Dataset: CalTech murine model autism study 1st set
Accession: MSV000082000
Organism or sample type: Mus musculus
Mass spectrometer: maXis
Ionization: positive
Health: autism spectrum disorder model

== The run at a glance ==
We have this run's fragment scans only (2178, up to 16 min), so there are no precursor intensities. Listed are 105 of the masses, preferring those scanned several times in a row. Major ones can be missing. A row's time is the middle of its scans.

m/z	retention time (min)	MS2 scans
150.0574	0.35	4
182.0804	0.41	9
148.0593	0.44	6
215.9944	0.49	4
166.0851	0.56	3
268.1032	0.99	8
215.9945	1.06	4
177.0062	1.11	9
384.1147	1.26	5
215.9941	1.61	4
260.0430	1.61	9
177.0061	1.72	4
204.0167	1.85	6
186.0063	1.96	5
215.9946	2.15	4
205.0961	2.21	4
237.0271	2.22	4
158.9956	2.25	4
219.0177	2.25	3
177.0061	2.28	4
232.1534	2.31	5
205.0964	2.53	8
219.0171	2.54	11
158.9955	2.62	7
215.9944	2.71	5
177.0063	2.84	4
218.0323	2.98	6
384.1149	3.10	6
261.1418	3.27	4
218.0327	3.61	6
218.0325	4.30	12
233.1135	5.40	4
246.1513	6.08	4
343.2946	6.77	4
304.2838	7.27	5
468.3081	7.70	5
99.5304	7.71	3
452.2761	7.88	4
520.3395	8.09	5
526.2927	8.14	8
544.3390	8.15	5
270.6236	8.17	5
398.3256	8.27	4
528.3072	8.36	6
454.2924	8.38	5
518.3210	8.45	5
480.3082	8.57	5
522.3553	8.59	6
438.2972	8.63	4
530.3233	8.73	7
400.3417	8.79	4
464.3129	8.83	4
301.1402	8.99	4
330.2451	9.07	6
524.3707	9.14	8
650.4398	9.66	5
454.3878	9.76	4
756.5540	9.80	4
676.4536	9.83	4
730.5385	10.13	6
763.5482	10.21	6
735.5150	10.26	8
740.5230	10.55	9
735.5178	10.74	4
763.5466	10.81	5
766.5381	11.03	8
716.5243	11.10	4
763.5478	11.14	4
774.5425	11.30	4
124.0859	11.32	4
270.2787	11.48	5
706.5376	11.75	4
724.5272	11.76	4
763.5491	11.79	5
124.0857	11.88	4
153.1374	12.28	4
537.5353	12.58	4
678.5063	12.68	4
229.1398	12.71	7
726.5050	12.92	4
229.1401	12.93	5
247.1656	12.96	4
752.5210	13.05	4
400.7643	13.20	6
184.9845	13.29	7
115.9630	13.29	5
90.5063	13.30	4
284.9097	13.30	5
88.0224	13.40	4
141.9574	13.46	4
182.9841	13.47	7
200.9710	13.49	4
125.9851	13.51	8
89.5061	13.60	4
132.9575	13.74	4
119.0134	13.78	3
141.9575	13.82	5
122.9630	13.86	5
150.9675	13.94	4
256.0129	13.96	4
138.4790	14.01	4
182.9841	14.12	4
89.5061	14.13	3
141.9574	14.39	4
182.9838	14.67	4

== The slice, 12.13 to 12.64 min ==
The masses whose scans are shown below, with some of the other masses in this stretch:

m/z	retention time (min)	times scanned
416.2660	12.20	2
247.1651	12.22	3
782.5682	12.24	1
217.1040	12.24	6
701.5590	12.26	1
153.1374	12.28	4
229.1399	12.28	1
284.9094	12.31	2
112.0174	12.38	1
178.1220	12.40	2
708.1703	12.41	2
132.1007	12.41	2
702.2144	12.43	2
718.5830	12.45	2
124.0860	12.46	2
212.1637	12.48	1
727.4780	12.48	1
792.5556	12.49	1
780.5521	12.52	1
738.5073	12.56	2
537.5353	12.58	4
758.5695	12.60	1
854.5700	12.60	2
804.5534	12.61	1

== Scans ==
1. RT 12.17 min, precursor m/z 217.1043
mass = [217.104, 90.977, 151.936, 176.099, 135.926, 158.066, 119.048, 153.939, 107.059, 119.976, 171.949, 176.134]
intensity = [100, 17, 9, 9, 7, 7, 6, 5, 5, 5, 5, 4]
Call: Reads as inorganic or metal-containing ion. This scan alone may not settle the call. Estimated probability 0.75.

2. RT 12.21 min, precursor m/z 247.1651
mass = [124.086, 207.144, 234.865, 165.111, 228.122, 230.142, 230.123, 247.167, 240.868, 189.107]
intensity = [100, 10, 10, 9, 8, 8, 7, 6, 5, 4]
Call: Best ion formula, uncertain: C12H19N6+. This scan alone may not settle the call. Estimated probability 0.89.
Assigned peaks:
  247.167 C12H19N6+ precursor
  124.086 C6H10N3+ (loss of C6H9N3)

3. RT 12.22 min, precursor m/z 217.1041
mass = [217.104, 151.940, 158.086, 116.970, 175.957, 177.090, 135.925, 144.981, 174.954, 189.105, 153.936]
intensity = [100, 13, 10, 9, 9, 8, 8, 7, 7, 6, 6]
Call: Reads as inorganic or metal-containing ion. This scan alone may not settle the call. Estimated probability 0.74.

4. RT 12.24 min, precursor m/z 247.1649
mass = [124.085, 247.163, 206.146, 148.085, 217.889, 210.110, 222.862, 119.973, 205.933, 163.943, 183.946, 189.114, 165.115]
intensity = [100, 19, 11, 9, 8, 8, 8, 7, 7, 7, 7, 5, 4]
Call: Best ion formula, uncertain: C12H19N6+. This scan alone may not settle the call. Much of the strong signal is not assigned to this ion.

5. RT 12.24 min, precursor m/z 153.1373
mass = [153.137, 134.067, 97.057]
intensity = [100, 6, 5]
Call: Best ion formula, uncertain: C9H17N2+. This scan alone may not settle the call.

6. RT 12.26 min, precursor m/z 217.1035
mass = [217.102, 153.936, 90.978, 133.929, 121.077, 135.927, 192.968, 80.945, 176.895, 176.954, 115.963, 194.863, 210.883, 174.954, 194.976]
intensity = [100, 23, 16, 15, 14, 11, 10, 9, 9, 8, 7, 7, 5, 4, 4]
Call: Reads as inorganic or metal-containing ion. This scan alone may not settle the call. Estimated probability 0.74.

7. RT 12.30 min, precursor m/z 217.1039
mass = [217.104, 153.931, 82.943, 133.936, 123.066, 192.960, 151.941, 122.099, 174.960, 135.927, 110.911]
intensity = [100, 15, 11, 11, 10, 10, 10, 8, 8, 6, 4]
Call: Reads as inorganic or metal-containing ion. This scan alone may not settle the call. Estimated probability 0.69.

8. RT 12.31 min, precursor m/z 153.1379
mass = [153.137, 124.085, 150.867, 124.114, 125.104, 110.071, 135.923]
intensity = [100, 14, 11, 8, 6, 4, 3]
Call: Best ion formula, uncertain: C9H17N2+.

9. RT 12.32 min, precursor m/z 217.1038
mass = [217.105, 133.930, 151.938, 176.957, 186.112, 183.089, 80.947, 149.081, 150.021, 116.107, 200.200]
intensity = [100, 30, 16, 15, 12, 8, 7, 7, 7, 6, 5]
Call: Reads as inorganic or metal-containing ion. This scan alone may not settle the call. Estimated probability 0.76.

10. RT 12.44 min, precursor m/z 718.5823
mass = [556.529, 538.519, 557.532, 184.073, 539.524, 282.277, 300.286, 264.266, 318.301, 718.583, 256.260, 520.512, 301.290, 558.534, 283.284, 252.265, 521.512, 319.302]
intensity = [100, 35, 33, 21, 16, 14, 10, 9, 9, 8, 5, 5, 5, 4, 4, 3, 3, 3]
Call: [M+H]+ of HexCer 34:0;O3, C40H79NO9. Estimated probability 0.97.
Assigned peaks:
  718.583 C40H80NO9+ precursor
  556.529 C34H70NO4+ (loss of C6H10O5)
  538.519 C34H68NO3+ (loss of C6H12O6)
  318.301 C18H40NO3+
  300.286 C18H38NO2+
  282.277 C18H36NO+
  264.266 C18H34N+
  256.260 C16H34NO+

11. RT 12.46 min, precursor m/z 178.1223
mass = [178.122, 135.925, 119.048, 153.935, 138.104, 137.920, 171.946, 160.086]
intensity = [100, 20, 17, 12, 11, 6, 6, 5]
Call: Best ion formula, uncertain: C11H16NO+. This scan alone may not settle the call.

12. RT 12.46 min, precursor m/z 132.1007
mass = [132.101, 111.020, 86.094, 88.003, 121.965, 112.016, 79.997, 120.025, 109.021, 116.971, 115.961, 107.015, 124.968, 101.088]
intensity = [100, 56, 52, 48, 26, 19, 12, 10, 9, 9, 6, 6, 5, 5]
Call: Best ion formula, uncertain: C6H14NO2+. This scan alone may not settle the call. Much of the strong signal is not assigned to this ion.

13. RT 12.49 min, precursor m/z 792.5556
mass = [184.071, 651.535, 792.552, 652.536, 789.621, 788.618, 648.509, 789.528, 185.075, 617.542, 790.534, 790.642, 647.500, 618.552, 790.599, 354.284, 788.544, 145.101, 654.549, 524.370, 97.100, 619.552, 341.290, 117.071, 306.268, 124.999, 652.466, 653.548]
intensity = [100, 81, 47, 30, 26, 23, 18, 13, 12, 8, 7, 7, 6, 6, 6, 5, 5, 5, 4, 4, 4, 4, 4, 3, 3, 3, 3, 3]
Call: Ion formula C45H79NO8P+; adduct and structure open. Estimated probability 0.92. Class: Glycerophospholipids.
Assigned peaks:
  792.552 C45H79NO8P+ precursor
  651.535 C43H71O4+ (loss of C2H8NO4P)
  648.509 C39H71NO4P+ (loss of C6H8O4)
  184.071 C5H15NO4P+
  145.101 C11H13+

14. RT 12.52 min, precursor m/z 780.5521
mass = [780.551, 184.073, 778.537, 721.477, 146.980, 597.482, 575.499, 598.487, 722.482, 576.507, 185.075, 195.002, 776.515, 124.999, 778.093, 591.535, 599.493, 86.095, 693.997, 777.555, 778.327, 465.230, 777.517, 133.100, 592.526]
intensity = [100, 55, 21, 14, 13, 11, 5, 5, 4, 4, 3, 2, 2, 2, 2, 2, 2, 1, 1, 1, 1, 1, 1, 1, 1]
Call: Best ion formula, uncertain: C42H80NNaO8P+. Estimated probability 0.62.
Assigned peaks:
  780.551 C42H80NNaO8P+ precursor
  721.477 C39H71NaO8P+ (loss of C3H9N)
  195.002 C3H9NaO6P+
  146.980 C2H5NaO4P+

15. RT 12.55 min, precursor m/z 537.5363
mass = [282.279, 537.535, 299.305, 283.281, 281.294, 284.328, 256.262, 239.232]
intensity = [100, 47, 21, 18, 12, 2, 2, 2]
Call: Tentatively N-[2-(hexadecanoylamino)ethyl]hexadecanamide, CCCCCCCCCCCCCCCC(=O)NCCNC(=O)CCCCCCCCCCCCCCC or a related isomer (C34H68N2O2, [M+H]+). Estimated probability 0.67.
Assigned peaks:
  537.535 C34H69N2O2+ precursor
  299.305 C18H39N2O+
  282.279 C18H36NO+
  281.294 C18H37N2+

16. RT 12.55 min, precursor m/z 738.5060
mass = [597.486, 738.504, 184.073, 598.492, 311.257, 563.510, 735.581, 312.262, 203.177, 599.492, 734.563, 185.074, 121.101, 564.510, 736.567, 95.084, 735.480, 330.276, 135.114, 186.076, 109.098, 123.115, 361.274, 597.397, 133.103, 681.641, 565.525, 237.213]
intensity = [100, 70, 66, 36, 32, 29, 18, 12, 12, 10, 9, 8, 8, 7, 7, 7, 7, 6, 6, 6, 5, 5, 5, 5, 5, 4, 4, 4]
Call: Ion formula C41H73NO8P+; adduct and structure open. Estimated probability 1.00.
Assigned peaks:
  738.504 C41H73NO8P+ precursor
  598.492 C35H69NO4P+ (loss of C6H4O4)
  597.486 C39H65O4+ (loss of C2H8NO4P)
  330.276 C22H36NO+
  311.257 C19H35O3+
  203.177 C15H23+
  184.073 C5H15NO4P+
  121.101 C9H13+
  95.084 C7H11+

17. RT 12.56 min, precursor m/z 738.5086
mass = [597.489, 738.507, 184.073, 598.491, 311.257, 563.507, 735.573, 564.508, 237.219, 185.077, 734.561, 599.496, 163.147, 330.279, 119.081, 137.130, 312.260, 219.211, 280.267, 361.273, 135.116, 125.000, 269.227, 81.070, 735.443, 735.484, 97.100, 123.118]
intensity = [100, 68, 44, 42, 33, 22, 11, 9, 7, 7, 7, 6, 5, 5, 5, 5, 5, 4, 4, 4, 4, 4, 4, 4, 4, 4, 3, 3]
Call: Ion formula C41H73NO8P+; adduct and structure open. Estimated probability 1.00.
Assigned peaks:
  738.507 C41H73NO8P+ precursor
  563.507 C39H65NO+•
  361.273 C23H37O3+
  330.279 C22H36NO+
  311.257 C19H35O3+
  237.219 C16H29O+
  219.211 C16H27+
  163.147 C12H19+

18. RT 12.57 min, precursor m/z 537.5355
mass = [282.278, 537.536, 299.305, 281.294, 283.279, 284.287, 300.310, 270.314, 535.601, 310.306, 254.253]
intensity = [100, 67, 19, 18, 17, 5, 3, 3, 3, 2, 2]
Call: Tentatively N-[2-(hexadecanoylamino)ethyl]hexadecanamide, CCCCCCCCCCCCCCCC(=O)NCCNC(=O)CCCCCCCCCCCCCCC or a related isomer (C34H68N2O2, [M+H]+). Estimated probability 0.68. Class: Fatty Acyls.
Assigned peaks:
  537.536 C34H69N2O2+ precursor
  299.305 C18H39N2O+
  282.278 C18H36NO+
  281.294 C18H37N2+

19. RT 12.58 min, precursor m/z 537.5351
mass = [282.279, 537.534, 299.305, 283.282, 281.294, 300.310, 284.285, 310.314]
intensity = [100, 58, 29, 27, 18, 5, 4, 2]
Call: Tentatively N-[2-(hexadecanoylamino)ethyl]hexadecanamide, CCCCCCCCCCCCCCCC(=O)NCCNC(=O)CCCCCCCCCCCCCCC or a related isomer (C34H68N2O2, [M+H]+). Estimated probability 0.68. Class: Fatty Acyls.
Assigned peaks:
  537.534 C34H69N2O2+ precursor
  299.305 C18H39N2O+
  282.279 C18H36NO+
  281.294 C18H37N2+

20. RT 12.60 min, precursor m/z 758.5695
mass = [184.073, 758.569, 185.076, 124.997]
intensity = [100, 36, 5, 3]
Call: PC 34:2, C42H80NO8P, [M+H]+; phosphatidylcholine by its class-specific fragments. Only the total of carbons and double bonds is known.
Assigned peaks:
  758.569 C42H81NO8P+ precursor
  184.073 C5H15NO4P+

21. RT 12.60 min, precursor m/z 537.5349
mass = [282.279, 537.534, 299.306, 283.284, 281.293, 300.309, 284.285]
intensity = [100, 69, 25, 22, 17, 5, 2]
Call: Tentatively N-[2-(hexadecanoylamino)ethyl]hexadecanamide, CCCCCCCCCCCCCCCC(=O)NCCNC(=O)CCCCCCCCCCCCCCC or a related isomer (C34H68N2O2, [M+H]+). Estimated probability 0.68. Class: Fatty Acyls.
Assigned peaks:
  537.534 C34H69N2O2+ precursor
  299.306 C18H39N2O+
  282.279 C18H36NO+
  281.293 C18H37N2+

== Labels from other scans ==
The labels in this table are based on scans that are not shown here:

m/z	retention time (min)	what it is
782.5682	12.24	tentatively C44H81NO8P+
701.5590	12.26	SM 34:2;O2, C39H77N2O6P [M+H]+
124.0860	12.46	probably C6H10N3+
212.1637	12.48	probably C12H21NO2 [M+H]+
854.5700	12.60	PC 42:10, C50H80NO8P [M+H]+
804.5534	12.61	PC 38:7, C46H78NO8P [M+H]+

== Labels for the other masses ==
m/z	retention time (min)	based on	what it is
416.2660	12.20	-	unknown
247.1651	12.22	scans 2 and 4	tentatively C12H19N6+
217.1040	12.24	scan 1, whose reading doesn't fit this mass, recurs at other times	unknown (perhaps background, or a peak's tail)
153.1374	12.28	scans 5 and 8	tentatively C9H17N2+
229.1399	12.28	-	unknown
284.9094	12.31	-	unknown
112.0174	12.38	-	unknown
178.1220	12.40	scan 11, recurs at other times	tentatively C11H16NO+ (perhaps background, or a peak's tail)
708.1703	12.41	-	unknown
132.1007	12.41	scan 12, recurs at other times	tentatively C6H14NO2+ (the spectrum may be mixed) (perhaps background, or a peak's tail)
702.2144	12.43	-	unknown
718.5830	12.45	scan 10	HexCer 34:0;O3, C40H79NO9 [M+H]+
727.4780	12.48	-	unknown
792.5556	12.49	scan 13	C45H79NO8P+
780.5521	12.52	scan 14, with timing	probably [M+Na]+ of the molecule that gives 758.5695 (PC 34:2)
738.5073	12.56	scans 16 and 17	C41H73NO8P+
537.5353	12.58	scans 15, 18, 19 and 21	tentatively N-[2-(hexadecanoylamino)ethyl]hexadecanamide or an isomer, C34H68N2O2 [M+H]+, usually a lab contaminant
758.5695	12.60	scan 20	PC 34:2, C42H80NO8P [M+H]+

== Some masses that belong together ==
- At 12.60 min, 2 masses probably come from one molecule, PC 34:2 (C42H80NO8P): 758.5695 [M+H]+ and 780.5521 [M+Na]+.